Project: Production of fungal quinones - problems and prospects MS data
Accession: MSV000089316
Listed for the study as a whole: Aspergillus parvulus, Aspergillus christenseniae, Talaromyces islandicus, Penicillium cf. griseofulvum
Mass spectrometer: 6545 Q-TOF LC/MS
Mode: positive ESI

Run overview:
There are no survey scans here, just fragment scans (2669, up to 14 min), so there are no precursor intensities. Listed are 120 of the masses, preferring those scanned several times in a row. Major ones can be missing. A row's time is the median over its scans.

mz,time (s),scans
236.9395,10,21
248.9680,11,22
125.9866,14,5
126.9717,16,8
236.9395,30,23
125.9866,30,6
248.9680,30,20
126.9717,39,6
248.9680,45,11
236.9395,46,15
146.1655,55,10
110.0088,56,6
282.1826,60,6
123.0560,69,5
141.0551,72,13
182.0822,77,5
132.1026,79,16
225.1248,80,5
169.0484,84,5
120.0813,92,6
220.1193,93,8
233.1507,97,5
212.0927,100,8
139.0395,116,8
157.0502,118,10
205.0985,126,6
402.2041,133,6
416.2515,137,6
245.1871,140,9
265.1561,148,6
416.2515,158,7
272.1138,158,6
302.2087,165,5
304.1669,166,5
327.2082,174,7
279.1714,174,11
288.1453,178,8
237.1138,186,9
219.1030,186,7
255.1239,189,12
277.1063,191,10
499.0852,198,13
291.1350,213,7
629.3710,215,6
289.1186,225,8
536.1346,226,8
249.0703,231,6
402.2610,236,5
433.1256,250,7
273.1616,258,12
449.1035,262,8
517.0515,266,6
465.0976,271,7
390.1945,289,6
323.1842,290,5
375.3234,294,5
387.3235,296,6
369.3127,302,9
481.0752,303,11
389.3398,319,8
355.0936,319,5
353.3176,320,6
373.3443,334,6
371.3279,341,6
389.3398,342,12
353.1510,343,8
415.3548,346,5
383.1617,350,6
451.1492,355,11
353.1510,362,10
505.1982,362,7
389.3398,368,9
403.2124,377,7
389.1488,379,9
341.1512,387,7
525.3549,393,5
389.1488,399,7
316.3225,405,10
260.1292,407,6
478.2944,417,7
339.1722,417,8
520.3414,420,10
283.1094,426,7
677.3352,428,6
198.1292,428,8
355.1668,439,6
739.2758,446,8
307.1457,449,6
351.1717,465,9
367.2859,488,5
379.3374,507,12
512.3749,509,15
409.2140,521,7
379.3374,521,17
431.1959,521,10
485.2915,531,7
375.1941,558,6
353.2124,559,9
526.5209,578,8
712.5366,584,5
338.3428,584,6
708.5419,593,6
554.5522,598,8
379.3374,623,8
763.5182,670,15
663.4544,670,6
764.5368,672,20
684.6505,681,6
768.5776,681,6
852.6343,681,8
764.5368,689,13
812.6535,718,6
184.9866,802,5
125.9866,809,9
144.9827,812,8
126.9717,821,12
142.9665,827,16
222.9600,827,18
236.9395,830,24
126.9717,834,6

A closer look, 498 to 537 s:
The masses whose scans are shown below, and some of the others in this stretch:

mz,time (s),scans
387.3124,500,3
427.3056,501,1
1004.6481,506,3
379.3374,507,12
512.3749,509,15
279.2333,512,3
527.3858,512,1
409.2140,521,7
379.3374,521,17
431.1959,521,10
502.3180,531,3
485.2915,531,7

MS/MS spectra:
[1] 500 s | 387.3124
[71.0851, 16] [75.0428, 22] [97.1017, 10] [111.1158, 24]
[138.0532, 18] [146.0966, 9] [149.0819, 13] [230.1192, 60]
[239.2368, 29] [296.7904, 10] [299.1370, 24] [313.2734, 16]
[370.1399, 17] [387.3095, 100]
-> The ion is C22H43O5+. A better scan would help confirm this.

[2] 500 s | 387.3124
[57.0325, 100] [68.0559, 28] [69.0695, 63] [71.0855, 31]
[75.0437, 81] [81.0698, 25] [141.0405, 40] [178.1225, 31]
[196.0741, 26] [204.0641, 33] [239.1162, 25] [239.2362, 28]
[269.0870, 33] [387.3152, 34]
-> Tentative composition C22H43O5+. Confidence 0.55.
Chance of each structure for C22H42O5 [M+H]+: 7% CCCCCCCCCCCCC=CCCOC1COC(C(O)CO)C1O; 4% CCC=CCCCCCCCCCCCCOC1COC(C(O)CO)C1O; 3% CC=CCCCCCCCCCCCCCOC1COC(C(O)CO)C1O; 86% other
Assigned peaks: 57.0325: C3H5O+; 69.0695: C5H9+; 71.0855: C5H11+; 75.0437: C3H7O2+; 81.0698: C6H9+; 239.2362: C16H31O+

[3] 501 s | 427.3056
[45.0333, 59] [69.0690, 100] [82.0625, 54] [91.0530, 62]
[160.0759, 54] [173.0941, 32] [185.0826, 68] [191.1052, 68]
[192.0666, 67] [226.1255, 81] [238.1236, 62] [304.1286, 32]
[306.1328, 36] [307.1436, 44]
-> By mass alone: 69.0690 C5H9+, 45.0333 C2H5O+.

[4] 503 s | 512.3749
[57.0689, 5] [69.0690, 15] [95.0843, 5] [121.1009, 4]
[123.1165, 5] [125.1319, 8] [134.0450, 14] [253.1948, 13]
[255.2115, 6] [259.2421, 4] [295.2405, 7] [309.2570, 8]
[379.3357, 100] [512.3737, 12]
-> [M+H]+ of C32H49NO4, probably 1-(ergostan-3beta-yl)-aspartate, CC(C)C(C)C=CC(C)C1CCC2C3=CC=C4CC(OC(=O)C(N)CC(=O)O)CCC4(C)C3CCC21C. Confidence 0.72.
Chance of each structure for C32H49NO4 [M+H]+: 72% 1-(ergostan-3beta-yl)-aspartate, CC(C)C(C)C=CC(C)C1CCC2C3=CC=C4CC(OC(=O)C(N)CC(=O)O)CCC4(C)C3CCC21C; 28% other
Assigned peaks: 57.0689: C4H9+; 69.0690: C5H9+; 95.0843: C7H11+; 121.1009: C9H13+; 123.1165: C9H15+; 125.1319: C9H17+ from *C(C)C=CC(C)C(C)C; 134.0450: C4H8NO4+ from *OC(=O)C(N)CC(=O)O; 253.1948: C19H25+; 255.2115: C19H27+; 259.2421: C19H31+; 295.2405: C22H31+; 309.2570: C23H33+; 379.3357: C28H43+; 512.3737: C32H50NO4+ (precursor)

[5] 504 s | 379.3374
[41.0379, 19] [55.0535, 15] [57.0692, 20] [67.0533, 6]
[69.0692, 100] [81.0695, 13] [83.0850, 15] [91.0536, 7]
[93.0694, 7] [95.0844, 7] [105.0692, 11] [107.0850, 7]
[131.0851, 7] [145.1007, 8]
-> The ion is C28H43+. Confidence 0.98. Class: Steroids and steroid derivatives. A better scan would help confirm this.
Chance of each structure: 23% Ergosterol, CC(C)C(C)C=CC(C)C1CCC2C3=CC=C4CC(O)CCC4(C)C3CCC21C as [M+H-H2O]+; 7% CC(C)C(C)C=CC(C)C1CCC2C3C(O)C=C4CC(O)CCC4(C)C3CCC12C as [M+H-2H2O]+; 4% CC1=C(C=CC2=CCCC3(C)C2CCC3C(C)C=CC(C)C(C)C)CC(O)CC1 as [M+H-H2O]+; 3% ergosta-7,22-diene-3beta,6beta-diol, CC(C)C(C)C=CC(C)C1CCC2C3=CC(O)C4CC(O)CCC4(C)C3CCC21C as [M+H-2H2O]+; 63% other
Assigned peaks: 41.0379: C3H5+; 55.0535: C4H7+; 57.0692: C4H9+; 67.0533: C5H7+; 69.0692: C5H9+; 81.0695: C6H9+; 83.0850: C6H11+; 91.0536: C7H7+; 93.0694: C7H9+; 95.0844: C7H11+; 105.0692: C8H9+; 107.0850: C8H11+; 131.0851: C10H11+; 145.1007: C11H13+

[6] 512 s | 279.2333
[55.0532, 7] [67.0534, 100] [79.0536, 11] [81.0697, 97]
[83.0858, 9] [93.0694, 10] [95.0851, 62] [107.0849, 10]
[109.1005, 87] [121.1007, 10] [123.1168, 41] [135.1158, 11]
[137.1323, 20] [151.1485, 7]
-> The ion is C18H31O2+. Confidence 1.00. Class: Fatty Acyls.
Assigned peaks: 55.0532: C4H7+; 67.0534: C5H7+; 79.0536: C6H7+; 81.0697: C6H9+; 83.0858: C6H11+; 93.0694: C7H9+; 95.0851: C7H11+; 107.0849: C8H11+; 109.1005: C8H13+; 121.1007: C9H13+; 123.1168: C9H15+; 135.1158: C10H15+; 137.1323: C10H17+; 151.1485: C11H19+

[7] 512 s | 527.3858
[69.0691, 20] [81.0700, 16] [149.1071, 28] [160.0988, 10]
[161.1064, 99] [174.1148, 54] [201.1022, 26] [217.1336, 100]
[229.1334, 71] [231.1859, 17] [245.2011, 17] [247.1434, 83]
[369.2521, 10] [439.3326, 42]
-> By mass alone: 161.1064 C10H13N2+, 81.0700 C6H9+, 69.0691 C5H9+. Formula candidates: C32H51N2O4+, score 0.21.

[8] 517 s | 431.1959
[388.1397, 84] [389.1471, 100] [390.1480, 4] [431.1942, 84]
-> Ion C24H28N2NaO4+, likely [M+Na]+ of C24H28N2O4; structure open. Another ion of the same compound would help confirm this. Confidence 0.82.
Assigned peaks: 388.1397: C21H21N2NaO4+•; 389.1471: C21H22N2NaO4+; 431.1942: C24H28N2NaO4+ (precursor)

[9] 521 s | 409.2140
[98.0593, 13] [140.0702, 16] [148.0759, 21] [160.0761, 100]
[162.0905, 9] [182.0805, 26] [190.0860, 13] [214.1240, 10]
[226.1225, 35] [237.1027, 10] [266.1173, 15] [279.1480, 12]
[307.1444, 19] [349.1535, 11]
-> Appears at about the same time as scan 8, and the two masses fit one molecule, C24H28N2O4, as [M+Na]+ there and [M+H]+ here. So this ion is probably C24H29N2O4+.
Assigned peaks: 98.0593: C5H8NO+; 140.0702: C7H10NO2+; 148.0759: C9H10NO+; 160.0761: C10H10NO+; 162.0905: C10H12NO+; 182.0805: C9H12NO3+; 190.0860: C11H12NO2+; 226.1225: C15H16NO+; 237.1027: C15H13N2O+; 266.1173: C17H16NO2+; 279.1480: C18H19N2O+; 307.1444: C19H19N2O2+; 349.1535: C21H21N2O3+

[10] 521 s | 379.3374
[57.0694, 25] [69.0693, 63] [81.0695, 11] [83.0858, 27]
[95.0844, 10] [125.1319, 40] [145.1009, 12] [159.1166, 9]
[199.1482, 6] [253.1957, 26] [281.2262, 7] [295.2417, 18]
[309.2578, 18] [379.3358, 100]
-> [M+H-H2O]+ of C28H44O, probably Ergosterol, CC(C)C(C)C=CC(C)C1CCC2C3=CC=C4CC(O)CCC4(C)C3CCC21C. Confidence 0.70.
Chance of each structure for C28H44O [M+H-H2O]+: 70% Ergosterol, CC(C)C(C)C=CC(C)C1CCC2C3=CC=C4CC(O)CCC4(C)C3CCC21C; 30% other
Assigned peaks: 57.0694: C4H9+; 69.0693: C5H9+; 81.0695: C6H9+; 83.0858: C6H11+; 95.0844: C7H11+; 125.1319: C9H17+ from *C(C)C=CC(C)C(C)C; 145.1009: C11H13+; 159.1166: C12H15+; 199.1482: C15H19+; 253.1957: C19H25+; 281.2262: C21H29+; 295.2417: C22H31+; 309.2578: C23H33+; 379.3358: C28H43+ (precursor)

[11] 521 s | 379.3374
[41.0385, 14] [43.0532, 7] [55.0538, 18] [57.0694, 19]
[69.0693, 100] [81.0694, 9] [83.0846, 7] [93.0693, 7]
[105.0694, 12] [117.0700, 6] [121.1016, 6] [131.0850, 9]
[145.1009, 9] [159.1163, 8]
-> The ion is C28H43+. A better scan would help confirm this. Confidence 0.98.
Chance of each structure: 23% Ergosterol, CC(C)C(C)C=CC(C)C1CCC2C3=CC=C4CC(O)CCC4(C)C3CCC21C as [M+H-H2O]+; 7% CC(C)C(C)C=CC(C)C1CCC2C3C(O)C=C4CC(O)CCC4(C)C3CCC12C as [M+H-2H2O]+; 4% CC1=C(C=CC2=CCCC3(C)C2CCC3C(C)C=CC(C)C(C)C)CC(O)CC1 as [M+H-H2O]+; 3% ergosta-7,22-diene-3beta,6beta-diol, CC(C)C(C)C=CC(C)C1CCC2C3=CC(O)C4CC(O)CCC4(C)C3CCC21C as [M+H-2H2O]+; 63% other
Assigned peaks: 41.0385: C3H5+; 43.0532: C3H7+; 55.0538: C4H7+; 57.0694: C4H9+; 69.0693: C5H9+; 81.0694: C6H9+; 83.0846: C6H11+; 93.0693: C7H9+; 105.0694: C8H9+; 117.0700: C9H9+; 121.1016: C9H13+; 131.0850: C10H11+; 145.1009: C11H13+; 159.1163: C12H15+

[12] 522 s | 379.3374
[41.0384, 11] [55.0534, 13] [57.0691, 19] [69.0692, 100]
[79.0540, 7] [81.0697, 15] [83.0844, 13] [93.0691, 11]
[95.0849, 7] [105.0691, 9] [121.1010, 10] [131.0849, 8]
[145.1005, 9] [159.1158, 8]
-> The ion is C28H43+. A better scan would help confirm this. Confidence 0.98.
Chance of each structure: 23% Ergosterol, CC(C)C(C)C=CC(C)C1CCC2C3=CC=C4CC(O)CCC4(C)C3CCC21C as [M+H-H2O]+; 7% CC(C)C(C)C=CC(C)C1CCC2C3C(O)C=C4CC(O)CCC4(C)C3CCC12C as [M+H-2H2O]+; 4% CC1=C(C=CC2=CCCC3(C)C2CCC3C(C)C=CC(C)C(C)C)CC(O)CC1 as [M+H-H2O]+; 3% ergosta-7,22-diene-3beta,6beta-diol, CC(C)C(C)C=CC(C)C1CCC2C3=CC(O)C4CC(O)CCC4(C)C3CCC21C as [M+H-2H2O]+; 63% other
Assigned peaks: 41.0384: C3H5+; 55.0534: C4H7+; 57.0691: C4H9+; 69.0692: C5H9+; 79.0540: C6H7+; 81.0697: C6H9+; 83.0844: C6H11+; 93.0691: C7H9+; 95.0849: C7H11+; 105.0691: C8H9+; 121.1010: C9H13+; 131.0849: C10H11+; 145.1005: C11H13+; 159.1158: C12H15+

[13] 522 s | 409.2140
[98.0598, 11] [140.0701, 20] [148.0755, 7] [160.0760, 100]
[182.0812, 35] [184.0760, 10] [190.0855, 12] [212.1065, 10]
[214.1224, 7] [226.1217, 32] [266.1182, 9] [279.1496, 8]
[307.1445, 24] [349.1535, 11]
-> Comes out with scan 8, and together they fit one molecule, C24H28N2O4, as [M+Na]+ there and [M+H]+ here. That would make the ion C24H29N2O4+.
Assigned peaks: 98.0598: C5H8NO+; 140.0701: C7H10NO2+; 148.0755: C9H10NO+; 160.0760: C10H10NO+; 182.0812: C9H12NO3+; 184.0760: C12H10NO+; 190.0855: C11H12NO2+; 212.1065: C14H14NO+; 214.1224: C14H16NO+; 226.1217: C15H16NO+; 266.1182: C17H16NO2+; 279.1496: C18H19N2O+; 307.1445: C19H19N2O2+; 349.1535: C21H21N2O3+

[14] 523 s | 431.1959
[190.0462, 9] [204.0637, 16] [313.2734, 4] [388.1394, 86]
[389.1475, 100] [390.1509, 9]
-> Ion C24H28N2NaO4+, likely [M+Na]+ of C24H28N2O4; structure open. Another ion of the same compound would help confirm this. Confidence 0.82.
Assigned peaks: 190.0462: C8H9NNaO3+; 388.1394: C21H21N2NaO4+•; 389.1475: C21H22N2NaO4+

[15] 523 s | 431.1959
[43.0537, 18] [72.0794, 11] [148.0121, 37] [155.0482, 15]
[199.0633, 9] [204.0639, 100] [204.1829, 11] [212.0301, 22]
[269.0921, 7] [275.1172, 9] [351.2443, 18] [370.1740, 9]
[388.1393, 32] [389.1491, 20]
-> Ion C24H28N2NaO4+, likely [M+Na]+ of C24H28N2O4; structure open. Another ion of the same compound would help confirm this. Confidence 0.82.
Assigned peaks: 43.0537: C3H7+; 148.0121: C6H5NaO3+•; 155.0482: C11H7O+; 212.0301: C10H7NNaO3+; 275.1172: C18H15N2O+; 388.1393: C21H21N2NaO4+•

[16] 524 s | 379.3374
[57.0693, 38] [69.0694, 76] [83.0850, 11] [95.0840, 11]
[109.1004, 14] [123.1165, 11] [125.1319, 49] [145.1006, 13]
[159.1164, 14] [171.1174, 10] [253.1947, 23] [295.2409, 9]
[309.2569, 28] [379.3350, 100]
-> Tentatively Ergosterol, CC(C)C(C)C=CC(C)C1CCC2C3=CC=C4CC(O)CCC4(C)C3CCC21C (C28H44O, [M+H-H2O]+). Confidence 0.69. Class: Steroids and steroid derivatives.
Chance of each structure for C28H44O [M+H-H2O]+: 69% Ergosterol, CC(C)C(C)C=CC(C)C1CCC2C3=CC=C4CC(O)CCC4(C)C3CCC21C; 31% other
Assigned peaks: 57.0693: C4H9+; 69.0694: C5H9+; 83.0850: C6H11+; 109.1004: C8H13+; 123.1165: C9H15+; 125.1319: C9H17+; 145.1006: C11H13+; 159.1164: C12H15+; 171.1174: C13H15+; 253.1947: C19H25+; 295.2409: C22H31+; 309.2569: C23H33+; 379.3350: C28H43+ (precursor)

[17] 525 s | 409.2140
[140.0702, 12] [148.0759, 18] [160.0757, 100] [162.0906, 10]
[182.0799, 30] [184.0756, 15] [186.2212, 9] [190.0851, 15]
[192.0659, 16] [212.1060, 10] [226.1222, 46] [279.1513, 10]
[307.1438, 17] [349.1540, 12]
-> Appears at about the same time as scan 8, and the two masses fit one molecule, C24H28N2O4, as [M+Na]+ there and [M+H]+ here. The ion is then C24H29N2O4+.
Assigned peaks: 140.0702: C7H10NO2+; 148.0759: C9H10NO+; 160.0757: C10H10NO+; 162.0906: C10H12NO+; 182.0799: C9H12NO3+; 184.0756: C12H10NO+; 190.0851: C11H12NO2+; 192.0659: C10H10NO3+; 212.1060: C14H14NO+; 226.1222: C15H16NO+; 307.1438: C19H19N2O2+; 349.1540: C21H21N2O3+

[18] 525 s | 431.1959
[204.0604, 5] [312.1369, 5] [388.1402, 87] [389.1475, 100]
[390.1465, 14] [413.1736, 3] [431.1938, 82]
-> Ion C24H28N2NaO4+, likely [M+Na]+ of C24H28N2O4; structure open. Another ion of the same compound would help confirm this. Confidence 0.81.
Assigned peaks: 388.1402: C21H21N2NaO4+•; 389.1475: C21H22N2NaO4+; 431.1938: C24H28N2NaO4+ (precursor)

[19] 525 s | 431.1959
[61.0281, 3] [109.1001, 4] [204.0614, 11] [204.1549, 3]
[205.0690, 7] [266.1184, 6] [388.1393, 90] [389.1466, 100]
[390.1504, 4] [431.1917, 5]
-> Ion C24H28N2NaO4+, likely [M+Na]+ of C24H28N2O4; structure open. Another ion of the same compound would help confirm this. Confidence 0.81.
Assigned peaks: 204.0614: C9H11NNaO3+; 266.1184: C17H16NO2+; 388.1393: C21H21N2NaO4+•; 389.1466: C21H22N2NaO4+; 431.1917: C24H28N2NaO4+ (precursor)

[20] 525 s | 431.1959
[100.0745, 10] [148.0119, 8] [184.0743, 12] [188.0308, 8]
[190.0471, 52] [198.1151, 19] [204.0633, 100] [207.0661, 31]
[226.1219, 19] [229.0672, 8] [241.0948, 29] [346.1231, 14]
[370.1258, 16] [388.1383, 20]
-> Ion C24H28N2NaO4+, likely [M+Na]+ of C24H28N2O4; structure open. Another ion of the same compound would help confirm this. Confidence 0.82.
Assigned peaks: 100.0745: C5H10NO+; 188.0308: C8H7NNaO3+; 190.0471: C8H9NNaO3+; 198.1151: C13H14N2+•; 204.0633: C9H11NNaO3+; 207.0661: C11H11O4+; 226.1219: C15H16NO+; 241.0948: C12H14N2NaO2+; 388.1383: C21H21N2NaO4+•

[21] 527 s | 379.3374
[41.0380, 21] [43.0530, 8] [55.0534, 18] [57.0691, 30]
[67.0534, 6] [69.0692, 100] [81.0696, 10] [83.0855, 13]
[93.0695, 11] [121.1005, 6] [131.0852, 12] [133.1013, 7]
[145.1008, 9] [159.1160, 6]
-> The ion is C28H43+. Confidence 0.98. Class: Steroids and steroid derivatives. A better scan would help confirm this.
Chance of each structure: 23% Ergosterol, CC(C)C(C)C=CC(C)C1CCC2C3=CC=C4CC(O)CCC4(C)C3CCC21C as [M+H-H2O]+; 7% CC(C)C(C)C=CC(C)C1CCC2C3C(O)C=C4CC(O)CCC4(C)C3CCC12C as [M+H-2H2O]+; 4% CC1=C(C=CC2=CCCC3(C)C2CCC3C(C)C=CC(C)C(C)C)CC(O)CC1 as [M+H-H2O]+; 3% ergosta-7,22-diene-3beta,6beta-diol, CC(C)C(C)C=CC(C)C1CCC2C3=CC(O)C4CC(O)CCC4(C)C3CCC21C as [M+H-2H2O]+; 63% other
Assigned peaks: 41.0380: C3H5+; 43.0530: C3H7+; 55.0534: C4H7+; 57.0691: C4H9+; 67.0534: C5H7+; 69.0692: C5H9+; 81.0696: C6H9+; 83.0855: C6H11+; 93.0695: C7H9+; 121.1005: C9H13+; 131.0852: C10H11+; 133.1013: C10H13+; 145.1008: C11H13+; 159.1160: C12H15+

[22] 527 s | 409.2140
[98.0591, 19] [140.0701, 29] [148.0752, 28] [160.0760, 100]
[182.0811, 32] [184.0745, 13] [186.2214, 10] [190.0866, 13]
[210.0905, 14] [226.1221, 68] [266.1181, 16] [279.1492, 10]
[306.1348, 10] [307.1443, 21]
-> Comes out with scan 8, and together they fit one molecule, C24H28N2O4, as [M+Na]+ there and [M+H]+ here. So this ion is probably C24H29N2O4+.
Assigned peaks: 98.0591: C5H8NO+; 140.0701: C7H10NO2+; 148.0752: C9H10NO+; 160.0760: C10H10NO+; 182.0811: C9H12NO3+; 190.0866: C11H12NO2+; 210.0905: C14H12NO+; 226.1221: C15H16NO+; 266.1181: C17H16NO2+; 279.1492: C18H19N2O+; 306.1348: C19H18N2O2+•; 307.1443: C19H19N2O2+

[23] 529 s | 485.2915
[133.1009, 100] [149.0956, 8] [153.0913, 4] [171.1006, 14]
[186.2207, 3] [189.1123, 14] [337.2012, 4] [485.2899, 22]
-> [M+H]+ of C29H40O6, probably CCCc1ccc(C2OC(C(O)CO)C3OC(c4ccc(CCC)cc4)OC(CCC)C3O2)cc1. Confidence 0.72.
Chance of each structure for C29H40O6 [M+H]+: 72% CCCc1ccc(C2OC(C(O)CO)C3OC(c4ccc(CCC)cc4)OC(CCC)C3O2)cc1; 28% other
Assigned peaks: 133.1009: C10H13+; 149.0956: C10H13O+; 153.0913: C9H13O2+; 171.1006: C9H15O3+; 189.1123: C9H17O4+; 337.2012: C19H29O5+; 485.2899: C29H41O6+ (precursor)

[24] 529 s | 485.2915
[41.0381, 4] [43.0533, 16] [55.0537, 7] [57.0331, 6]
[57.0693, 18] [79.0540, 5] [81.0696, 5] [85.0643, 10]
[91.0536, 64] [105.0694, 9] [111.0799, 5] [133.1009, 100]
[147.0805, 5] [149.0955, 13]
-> Likely CCCc1ccc(C2OC(C(O)CO)C3OC(c4ccc(CCC)cc4)OC(CCC)C3O2)cc1 or a close isomer (C29H40O6, [M+H]+). Confidence 0.86.
Chance of each structure for C29H40O6 [M+H]+: 48% CCCc1ccc(C2OC(C(O)CO)C3OC(c4ccc(CCC)cc4)OC(CCC)C3O2)cc1; 3% CCCCC1OC(c2ccc(CCC)cc2)OC2C(C(O)CO)OC(c3ccc(CC)cc3)OC12 (in silico); 49% other
Assigned peaks: 41.0381: C3H5+; 43.0533: C3H7+; 55.0537: C4H7+; 57.0331: C3H5O+; 57.0693: C4H9+; 79.0540: C6H7+; 81.0696: C6H9+; 85.0643: C5H9O+; 91.0536: C7H7+; 105.0694: C8H9+; 111.0799: C7H11O+; 133.1009: C10H13+; 147.0805: C10H11O+; 149.0955: C10H13O+

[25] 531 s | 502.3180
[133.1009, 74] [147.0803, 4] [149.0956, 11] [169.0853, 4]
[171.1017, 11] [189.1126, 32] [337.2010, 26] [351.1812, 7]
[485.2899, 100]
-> Appears at about the same time as scan 23, and the two masses fit one molecule, C29H40O6, as [M+H]+ there and [M+NH4]+ here. Tentatively CCCc1ccc(C2OC(C(O)CO)C3OC(c4ccc(CCC)cc4)OC(CCC)C3O2)cc1 (C29H40O6, [M+NH4]+). Confidence 0.61.
Chance of each structure for C29H40O6 [M+NH4]+: 61% CCCc1ccc(C2OC(C(O)CO)C3OC(c4ccc(CCC)cc4)OC(CCC)C3O2)cc1; 39% other
Assigned peaks: 133.1009: C10H13+; 149.0956: C10H13O+; 171.1017: C9H15O3+; 189.1126: C9H17O4+; 337.2010: C19H29O5+; 351.1812: C19H27O6+; 485.2899: C29H41O6+

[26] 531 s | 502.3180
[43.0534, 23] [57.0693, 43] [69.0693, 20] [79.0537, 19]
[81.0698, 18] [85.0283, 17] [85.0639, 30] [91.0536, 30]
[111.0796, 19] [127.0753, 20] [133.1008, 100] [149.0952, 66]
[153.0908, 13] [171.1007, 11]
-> Appears at about the same time as scan 23, and together they fit one molecule, C29H40O6, as [M+H]+ there and [M+NH4]+ here. Tentatively CCCc1ccc(C2OC(C(O)CO)C3OC(c4ccc(CCC)cc4)OC(CCC)C3O2)cc1 (C29H40O6, [M+NH4]+). Confidence 0.69.
Chance of each structure for C29H40O6 [M+NH4]+: 69% CCCc1ccc(C2OC(C(O)CO)C3OC(c4ccc(CCC)cc4)OC(CCC)C3O2)cc1; 31% other
Assigned peaks: 43.0534: C3H7+; 57.0693: C4H9+; 69.0693: C5H9+; 79.0537: C6H7+; 81.0698: C6H9+; 85.0283: C4H5O2+; 85.0639: C5H9O+; 91.0536: C7H7+; 111.0796: C7H11O+; 127.0753: C7H11O2+; 133.1008: C10H13+; 149.0952: C10H13O+; 153.0908: C9H13O2+; 171.1007: C9H15O3+

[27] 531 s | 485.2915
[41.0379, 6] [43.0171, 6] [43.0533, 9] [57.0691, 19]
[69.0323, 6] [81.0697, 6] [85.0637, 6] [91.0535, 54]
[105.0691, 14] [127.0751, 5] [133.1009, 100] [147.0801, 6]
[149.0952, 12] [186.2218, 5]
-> [M+H]+ of C29H40O6, probably CCCc1ccc(C2OC(C(O)CO)C3OC(c4ccc(CCC)cc4)OC(CCC)C3O2)cc1. Confidence 0.83. Class: Benzene and substituted derivatives.
Chance of each structure for C29H40O6 [M+H]+: 83% CCCc1ccc(C2OC(C(O)CO)C3OC(c4ccc(CCC)cc4)OC(CCC)C3O2)cc1; 17% other
Assigned peaks: 41.0379: C3H5+; 43.0171: C2H3O+; 43.0533: C3H7+; 57.0691: C4H9+; 69.0323: C4H5O+; 81.0697: C6H9+; 85.0637: C5H9O+; 91.0535: C7H7+ benzyl/tropylium; 105.0691: C8H9+; 127.0751: C7H11O2+; 133.1009: C10H13+; 147.0801: C10H11O+; 149.0952: C10H13O+

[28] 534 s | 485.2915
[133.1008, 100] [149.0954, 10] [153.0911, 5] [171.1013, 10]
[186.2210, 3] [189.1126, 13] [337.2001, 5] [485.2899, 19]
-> [M+H]+ of C29H40O6, probably CCCc1ccc(C2OC(C(O)CO)C3OC(c4ccc(CCC)cc4)OC(CCC)C3O2)cc1. Confidence 0.72.
Chance of each structure for C29H40O6 [M+H]+: 72% CCCc1ccc(C2OC(C(O)CO)C3OC(c4ccc(CCC)cc4)OC(CCC)C3O2)cc1; 28% other
Assigned peaks: 133.1008: C10H13+; 149.0954: C10H13O+; 153.0911: C9H13O2+; 171.1013: C9H15O3+; 189.1126: C9H17O4+; 337.2001: C19H29O5+; 485.2899: C29H41O6+ (precursor)

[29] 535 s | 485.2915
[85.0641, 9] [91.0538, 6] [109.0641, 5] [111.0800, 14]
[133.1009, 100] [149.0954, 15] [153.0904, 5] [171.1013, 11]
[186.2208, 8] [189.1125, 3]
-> [M+H]+ of C29H40O6, probably CCCc1ccc(C2OC(C(O)CO)C3OC(c4ccc(CCC)cc4)OC(CCC)C3O2)cc1. Confidence 0.73. Class: Benzene and substituted derivatives.
Chance of each structure for C29H40O6 [M+H]+: 73% CCCc1ccc(C2OC(C(O)CO)C3OC(c4ccc(CCC)cc4)OC(CCC)C3O2)cc1; 27% other
Assigned peaks: 85.0641: C5H9O+; 91.0538: C7H7+ benzyl/tropylium; 109.0641: C7H9O+; 111.0800: C7H11O+; 133.1009: C10H13+; 149.0954: C10H13O+; 153.0904: C9H13O2+; 171.1013: C9H15O3+

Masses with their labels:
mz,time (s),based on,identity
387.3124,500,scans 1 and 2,probably C22H43O5+
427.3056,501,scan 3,unlabelled
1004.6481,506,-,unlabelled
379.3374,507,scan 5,probably C28H43+
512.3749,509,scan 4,"likely 1-(ergostan-3beta-yl)-aspartate, C32H49NO4 [M+H]+"
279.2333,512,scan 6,C18H31O2+
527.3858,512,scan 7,unlabelled
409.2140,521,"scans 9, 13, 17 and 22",probably C24H28N2O4 [M+H]+
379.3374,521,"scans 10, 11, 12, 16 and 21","likely Ergosterol, C28H44O [M+H-H2O]+"
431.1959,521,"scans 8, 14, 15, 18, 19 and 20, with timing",probably [M+Na]+ of the molecule that gives 409.2140 (C24H28N2O4)
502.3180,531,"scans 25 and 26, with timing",probably [M+NH4]+ of the molecule that gives 485.2915 (C29H40O6)
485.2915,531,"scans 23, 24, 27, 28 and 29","likely CCCc1ccc(C2OC(C(O)CO)C3OC(c4ccc(CCC)cc4)OC(CCC)C3O2)cc1, C29H40O6 [M+H]+"

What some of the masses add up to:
- At 521 s, 2 masses probably come from one molecule, C24H28N2O4: 409.2140 [M+H]+ and 431.1959 [M+Na]+.
- At 531 s, 2 masses probably come from one molecule, likely CCCc1ccc(C2OC(C(O)CO)C3OC(c4ccc(CCC)cc4)OC(CCC)C3O2)cc1 (C29H40O6): 485.2915 [M+H]+ and 502.3180 [M+NH4]+.